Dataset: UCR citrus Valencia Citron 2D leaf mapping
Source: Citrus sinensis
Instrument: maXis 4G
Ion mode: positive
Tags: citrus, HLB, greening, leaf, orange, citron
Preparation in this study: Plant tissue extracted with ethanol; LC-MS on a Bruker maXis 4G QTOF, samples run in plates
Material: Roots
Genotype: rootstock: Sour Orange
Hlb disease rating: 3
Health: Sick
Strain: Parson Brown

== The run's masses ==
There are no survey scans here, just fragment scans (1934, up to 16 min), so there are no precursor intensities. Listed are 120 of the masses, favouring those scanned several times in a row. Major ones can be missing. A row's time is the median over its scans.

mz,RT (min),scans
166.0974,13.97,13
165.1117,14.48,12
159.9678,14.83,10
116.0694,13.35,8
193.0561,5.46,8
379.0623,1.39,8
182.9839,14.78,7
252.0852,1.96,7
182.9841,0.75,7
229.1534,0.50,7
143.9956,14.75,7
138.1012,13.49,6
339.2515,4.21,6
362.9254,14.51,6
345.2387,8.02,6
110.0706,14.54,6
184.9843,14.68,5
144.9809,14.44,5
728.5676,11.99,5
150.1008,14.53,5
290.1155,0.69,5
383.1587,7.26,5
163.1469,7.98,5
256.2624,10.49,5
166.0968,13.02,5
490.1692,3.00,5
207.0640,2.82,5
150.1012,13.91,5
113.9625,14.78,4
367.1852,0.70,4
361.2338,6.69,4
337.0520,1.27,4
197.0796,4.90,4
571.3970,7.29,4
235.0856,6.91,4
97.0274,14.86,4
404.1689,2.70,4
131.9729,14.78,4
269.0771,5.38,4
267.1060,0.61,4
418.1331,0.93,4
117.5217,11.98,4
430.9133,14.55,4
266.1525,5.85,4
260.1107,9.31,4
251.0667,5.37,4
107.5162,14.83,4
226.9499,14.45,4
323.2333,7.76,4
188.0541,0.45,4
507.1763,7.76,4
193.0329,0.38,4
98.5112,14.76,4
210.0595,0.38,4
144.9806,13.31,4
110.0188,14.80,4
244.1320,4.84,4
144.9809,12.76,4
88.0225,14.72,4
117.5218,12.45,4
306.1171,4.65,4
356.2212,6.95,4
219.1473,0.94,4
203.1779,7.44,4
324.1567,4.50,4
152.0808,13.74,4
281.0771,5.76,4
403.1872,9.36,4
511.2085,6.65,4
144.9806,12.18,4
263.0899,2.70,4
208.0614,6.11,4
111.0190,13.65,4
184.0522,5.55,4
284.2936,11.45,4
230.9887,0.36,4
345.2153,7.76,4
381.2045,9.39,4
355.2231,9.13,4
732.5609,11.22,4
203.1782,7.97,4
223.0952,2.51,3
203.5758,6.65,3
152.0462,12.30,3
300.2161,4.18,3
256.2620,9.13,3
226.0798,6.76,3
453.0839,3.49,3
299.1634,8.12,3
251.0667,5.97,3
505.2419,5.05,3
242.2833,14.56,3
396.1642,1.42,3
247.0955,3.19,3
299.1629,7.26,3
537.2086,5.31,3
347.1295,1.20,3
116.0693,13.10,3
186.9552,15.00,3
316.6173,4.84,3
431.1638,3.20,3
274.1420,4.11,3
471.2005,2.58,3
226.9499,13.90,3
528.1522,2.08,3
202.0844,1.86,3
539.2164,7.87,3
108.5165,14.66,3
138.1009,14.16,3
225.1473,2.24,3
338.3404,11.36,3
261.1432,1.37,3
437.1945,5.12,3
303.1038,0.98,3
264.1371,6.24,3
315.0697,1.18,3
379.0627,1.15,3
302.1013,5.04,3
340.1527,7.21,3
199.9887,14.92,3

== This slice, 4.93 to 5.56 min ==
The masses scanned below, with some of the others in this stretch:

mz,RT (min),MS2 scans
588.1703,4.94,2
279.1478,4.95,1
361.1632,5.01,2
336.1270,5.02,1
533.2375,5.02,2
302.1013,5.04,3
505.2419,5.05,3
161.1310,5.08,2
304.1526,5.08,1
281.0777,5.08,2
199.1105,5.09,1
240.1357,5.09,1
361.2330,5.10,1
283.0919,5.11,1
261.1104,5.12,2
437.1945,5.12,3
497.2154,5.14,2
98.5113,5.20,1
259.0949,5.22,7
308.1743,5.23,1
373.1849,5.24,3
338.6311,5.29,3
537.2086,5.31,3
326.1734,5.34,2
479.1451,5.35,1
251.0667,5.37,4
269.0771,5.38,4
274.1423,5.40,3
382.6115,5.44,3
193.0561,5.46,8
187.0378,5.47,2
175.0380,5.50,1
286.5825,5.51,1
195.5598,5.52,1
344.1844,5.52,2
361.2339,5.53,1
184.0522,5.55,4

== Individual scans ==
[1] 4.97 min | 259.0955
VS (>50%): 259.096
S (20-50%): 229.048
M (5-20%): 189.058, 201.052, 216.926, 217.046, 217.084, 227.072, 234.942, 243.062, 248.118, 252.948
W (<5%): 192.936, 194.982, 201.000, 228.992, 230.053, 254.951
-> Likely formula C15H14O4 ([M+H]+, ion C15H15O4+).

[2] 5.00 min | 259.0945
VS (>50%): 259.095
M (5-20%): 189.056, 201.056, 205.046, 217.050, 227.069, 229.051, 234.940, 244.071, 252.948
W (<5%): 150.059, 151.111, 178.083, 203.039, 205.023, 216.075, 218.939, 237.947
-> Likely formula C15H14O4 ([M+H]+, ion C15H15O4+).

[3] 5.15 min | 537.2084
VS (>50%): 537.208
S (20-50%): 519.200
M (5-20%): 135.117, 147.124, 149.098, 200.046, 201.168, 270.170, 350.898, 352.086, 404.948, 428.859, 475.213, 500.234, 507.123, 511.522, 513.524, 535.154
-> Ion formula probably C30H33O9+. A better scan would help confirm this.

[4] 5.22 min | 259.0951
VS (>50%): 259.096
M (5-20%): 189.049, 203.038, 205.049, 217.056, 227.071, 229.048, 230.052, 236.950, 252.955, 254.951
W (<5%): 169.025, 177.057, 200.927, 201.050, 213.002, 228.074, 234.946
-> Composition C15H15O4+; not identified further.

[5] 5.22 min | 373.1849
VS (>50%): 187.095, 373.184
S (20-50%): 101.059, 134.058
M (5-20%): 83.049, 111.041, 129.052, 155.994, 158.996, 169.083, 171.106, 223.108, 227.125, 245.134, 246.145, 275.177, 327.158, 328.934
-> Composition C18H29O8+; not identified further. A better scan would help confirm this.
Annotated peaks:
m/z 83.049 C5H7O+
m/z 101.059 C5H9O2+
m/z 187.095 C9H15O4+
m/z 227.125 C12H19O4+
m/z 373.184 C18H29O8+ (precursor)

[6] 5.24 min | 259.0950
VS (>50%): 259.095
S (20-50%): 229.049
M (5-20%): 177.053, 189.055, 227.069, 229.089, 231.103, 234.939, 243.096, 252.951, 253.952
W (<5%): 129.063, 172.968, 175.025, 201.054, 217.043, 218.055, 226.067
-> Composition C15H15O4+; not identified further.

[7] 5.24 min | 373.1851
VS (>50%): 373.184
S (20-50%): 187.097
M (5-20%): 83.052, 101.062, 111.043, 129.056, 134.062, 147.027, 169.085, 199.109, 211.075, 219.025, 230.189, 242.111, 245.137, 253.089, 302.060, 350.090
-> Composition C18H29O8+; not identified further. A better scan would help confirm this.

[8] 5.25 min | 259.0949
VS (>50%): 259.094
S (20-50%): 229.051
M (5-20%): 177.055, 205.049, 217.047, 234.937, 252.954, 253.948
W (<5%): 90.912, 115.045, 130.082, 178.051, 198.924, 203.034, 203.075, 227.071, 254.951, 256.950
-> Composition C15H15O4+; not identified further.

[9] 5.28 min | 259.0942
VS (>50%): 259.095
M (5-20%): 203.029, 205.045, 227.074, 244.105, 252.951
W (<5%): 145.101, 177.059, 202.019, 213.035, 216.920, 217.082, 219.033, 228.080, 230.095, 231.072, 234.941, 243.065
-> Composition C15H15O4+; not identified further. A better scan would help confirm this.

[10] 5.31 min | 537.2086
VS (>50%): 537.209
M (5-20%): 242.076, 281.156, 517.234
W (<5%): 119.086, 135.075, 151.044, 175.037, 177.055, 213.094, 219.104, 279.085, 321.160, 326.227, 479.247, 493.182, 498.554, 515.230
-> Ion formula probably C30H33O9+. A better scan would help confirm this.

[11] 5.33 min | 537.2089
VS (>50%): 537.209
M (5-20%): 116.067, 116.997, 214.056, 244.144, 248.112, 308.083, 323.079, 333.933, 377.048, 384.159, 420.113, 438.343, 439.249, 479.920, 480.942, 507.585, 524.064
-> Composition C30H33O9+; not identified further. A better scan would help confirm this.

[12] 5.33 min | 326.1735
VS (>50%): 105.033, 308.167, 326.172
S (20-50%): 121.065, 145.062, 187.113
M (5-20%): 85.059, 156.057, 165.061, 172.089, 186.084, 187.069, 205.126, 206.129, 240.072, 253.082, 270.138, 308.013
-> Composition C20H24NO3+; not identified further.

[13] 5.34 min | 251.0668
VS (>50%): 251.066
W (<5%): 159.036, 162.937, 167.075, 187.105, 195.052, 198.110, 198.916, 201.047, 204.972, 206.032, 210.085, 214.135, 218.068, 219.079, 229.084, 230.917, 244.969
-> Composition C14H12NaO3+; not identified further. Another ion of the same compound would help confirm this.

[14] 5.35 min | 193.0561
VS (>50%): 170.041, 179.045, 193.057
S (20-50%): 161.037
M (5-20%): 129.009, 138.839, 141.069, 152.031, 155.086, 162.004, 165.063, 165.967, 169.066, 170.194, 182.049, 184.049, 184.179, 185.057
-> Likely calcium adduct ion: CaC6H17O2S+.

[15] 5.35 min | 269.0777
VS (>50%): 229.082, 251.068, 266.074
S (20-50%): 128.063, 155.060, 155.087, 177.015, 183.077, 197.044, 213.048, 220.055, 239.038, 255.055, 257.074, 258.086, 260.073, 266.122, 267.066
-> Ion formula probably C14H14NaO4+. A better scan would help confirm this. Much of the strong signal is not assigned to this ion.

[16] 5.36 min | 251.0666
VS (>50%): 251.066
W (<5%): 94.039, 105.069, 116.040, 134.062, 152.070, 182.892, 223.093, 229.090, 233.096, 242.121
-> Composition C14H12NaO3+; not identified further. Another ion of the same compound would help confirm this.

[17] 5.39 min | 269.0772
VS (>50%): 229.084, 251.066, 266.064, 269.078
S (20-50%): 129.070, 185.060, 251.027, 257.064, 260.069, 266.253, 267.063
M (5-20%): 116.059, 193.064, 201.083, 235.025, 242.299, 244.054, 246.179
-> Ion formula probably C14H14NaO4+. A better scan would help confirm this. Much of the strong signal is not assigned to this ion.

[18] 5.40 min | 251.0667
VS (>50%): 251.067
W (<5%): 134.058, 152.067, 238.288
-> Ion formula probably C14H12NaO3+. Another ion of the same compound would help confirm this.

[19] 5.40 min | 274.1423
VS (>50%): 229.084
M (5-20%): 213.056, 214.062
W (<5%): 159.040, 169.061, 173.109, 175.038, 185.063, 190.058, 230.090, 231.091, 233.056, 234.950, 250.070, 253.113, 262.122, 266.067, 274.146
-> Composition C16H20NO3+; not identified further. A better scan would help confirm this.
Annotated peaks:
m/z 229.084 C14H13O3+ loss of C2H7N

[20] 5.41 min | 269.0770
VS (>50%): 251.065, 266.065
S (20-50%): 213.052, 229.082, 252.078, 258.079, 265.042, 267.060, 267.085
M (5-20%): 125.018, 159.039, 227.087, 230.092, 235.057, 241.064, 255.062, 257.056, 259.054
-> Ion formula probably C14H14NaO4+. A better scan would help confirm this. Much of the strong signal is not assigned to this ion.

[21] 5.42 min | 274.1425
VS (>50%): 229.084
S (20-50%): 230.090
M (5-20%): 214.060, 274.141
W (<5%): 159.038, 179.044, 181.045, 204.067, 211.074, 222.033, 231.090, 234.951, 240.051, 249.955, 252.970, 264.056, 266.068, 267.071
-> Composition C16H20NO3+; not identified further. A better scan would help confirm this.
Annotated peaks:
m/z 229.084 C14H13O3+ loss of C2H7N
m/z 274.141 C16H20NO3+ (precursor)

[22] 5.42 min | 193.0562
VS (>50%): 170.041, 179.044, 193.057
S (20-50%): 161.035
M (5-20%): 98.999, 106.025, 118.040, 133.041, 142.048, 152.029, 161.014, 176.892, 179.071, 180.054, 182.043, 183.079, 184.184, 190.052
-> Likely calcium adduct ion: CaC6H17O2S+.

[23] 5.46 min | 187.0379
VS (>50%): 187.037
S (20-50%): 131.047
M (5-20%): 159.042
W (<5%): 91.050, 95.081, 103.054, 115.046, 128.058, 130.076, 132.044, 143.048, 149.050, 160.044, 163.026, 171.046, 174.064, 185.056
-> Likely formula C11H6O3 ([M+H]+, ion C11H7O3+). A better scan would help confirm this.
Annotated peaks:
m/z 103.054 C8H7+ loss of C3O3
m/z 131.047 C9H7O+ loss of C2O2
m/z 143.048 C10H7O+ loss of CO2
m/z 159.042 C10H7O2+ loss of CO
m/z 187.037 C11H7O3+ (precursor)
Chance of each structure for C11H6O3 [M+H]+:
angelicin, O=c1ccc2ccc3occc3c2o1: 18%
Pseudoisopsoralen, O=c1ccc2ccc3ccoc3c2o1: 9%
Psoralen, O=c1ccc2cc3ccoc3cc2o1: 7%
pyrano[3,2-b][1]benzofuran-2-one, O=c1ccc2oc3ccccc3c2o1: 7%
furo[2,3-f]chromen-9-one, O=c1ccoc2ccc3ccoc3c12: 6%
none of these: 53%

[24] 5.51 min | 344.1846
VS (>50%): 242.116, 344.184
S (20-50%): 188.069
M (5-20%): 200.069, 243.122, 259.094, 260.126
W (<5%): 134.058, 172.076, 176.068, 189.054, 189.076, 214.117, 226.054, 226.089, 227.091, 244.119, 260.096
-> Composition C20H26NO4+; not identified further. Class: Quinolines and derivatives.
Annotated peaks:
m/z 188.069 C11H10NO2+
m/z 200.069 C12H10NO2+
m/z 242.116 C15H16NO2+
m/z 259.094 C15H15O4+ loss of C5H11N
m/z 260.126 C15H18NO3+ loss of C5H8O
m/z 344.184 C20H26NO4+ (precursor)

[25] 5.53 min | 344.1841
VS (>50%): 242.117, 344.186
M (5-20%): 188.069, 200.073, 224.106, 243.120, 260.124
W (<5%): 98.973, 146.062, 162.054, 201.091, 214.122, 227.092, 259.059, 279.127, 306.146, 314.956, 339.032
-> Composition C20H26NO4+; not identified further. Class: Quinolines and derivatives.
Annotated peaks:
m/z 162.054 C9H8NO2+
m/z 188.069 C11H10NO2+
m/z 224.106 C15H14NO+
m/z 242.117 C15H16NO2+
m/z 344.186 C20H26NO4+ (precursor)

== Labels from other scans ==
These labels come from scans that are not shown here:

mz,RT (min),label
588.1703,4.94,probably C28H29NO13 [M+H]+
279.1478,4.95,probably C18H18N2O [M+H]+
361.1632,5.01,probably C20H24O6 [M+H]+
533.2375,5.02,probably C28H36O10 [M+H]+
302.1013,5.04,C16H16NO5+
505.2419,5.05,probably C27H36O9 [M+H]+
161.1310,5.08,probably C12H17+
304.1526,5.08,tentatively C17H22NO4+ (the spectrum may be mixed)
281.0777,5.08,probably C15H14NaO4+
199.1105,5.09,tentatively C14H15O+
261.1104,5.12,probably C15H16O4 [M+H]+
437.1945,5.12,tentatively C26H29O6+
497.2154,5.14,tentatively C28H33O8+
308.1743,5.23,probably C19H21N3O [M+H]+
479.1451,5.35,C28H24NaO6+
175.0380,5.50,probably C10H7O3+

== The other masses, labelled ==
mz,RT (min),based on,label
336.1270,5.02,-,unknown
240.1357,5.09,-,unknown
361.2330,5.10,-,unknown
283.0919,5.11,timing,probably [M+Na]+ of the molecule that gives 261.1104 (C15H16O4)
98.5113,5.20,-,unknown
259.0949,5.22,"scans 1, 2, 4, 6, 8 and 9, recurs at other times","probably C15H14O4 [M+H]+ (perhaps background, or a peak's tail)"
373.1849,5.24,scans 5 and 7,probably C18H29O8+
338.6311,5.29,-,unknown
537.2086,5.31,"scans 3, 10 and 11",tentatively C30H33O9+
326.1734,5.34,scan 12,probably C20H24NO3+
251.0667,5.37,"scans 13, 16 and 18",probably C14H12NaO3+
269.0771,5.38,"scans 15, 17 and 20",tentatively C14H14NaO4+ (the spectrum may be mixed)
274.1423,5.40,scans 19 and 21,probably C16H20NO3+
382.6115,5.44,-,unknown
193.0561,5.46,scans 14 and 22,probably a calcium adduct ion
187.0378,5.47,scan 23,probably C11H6O3 [M+H]+
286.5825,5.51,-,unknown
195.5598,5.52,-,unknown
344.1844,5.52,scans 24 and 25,C20H26NO4+
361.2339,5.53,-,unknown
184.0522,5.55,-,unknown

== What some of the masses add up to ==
- At 5.12 min, 2 masses probably come from one molecule, C15H16O4: 261.1104 [M+H]+ and 283.0919 [M+Na]+.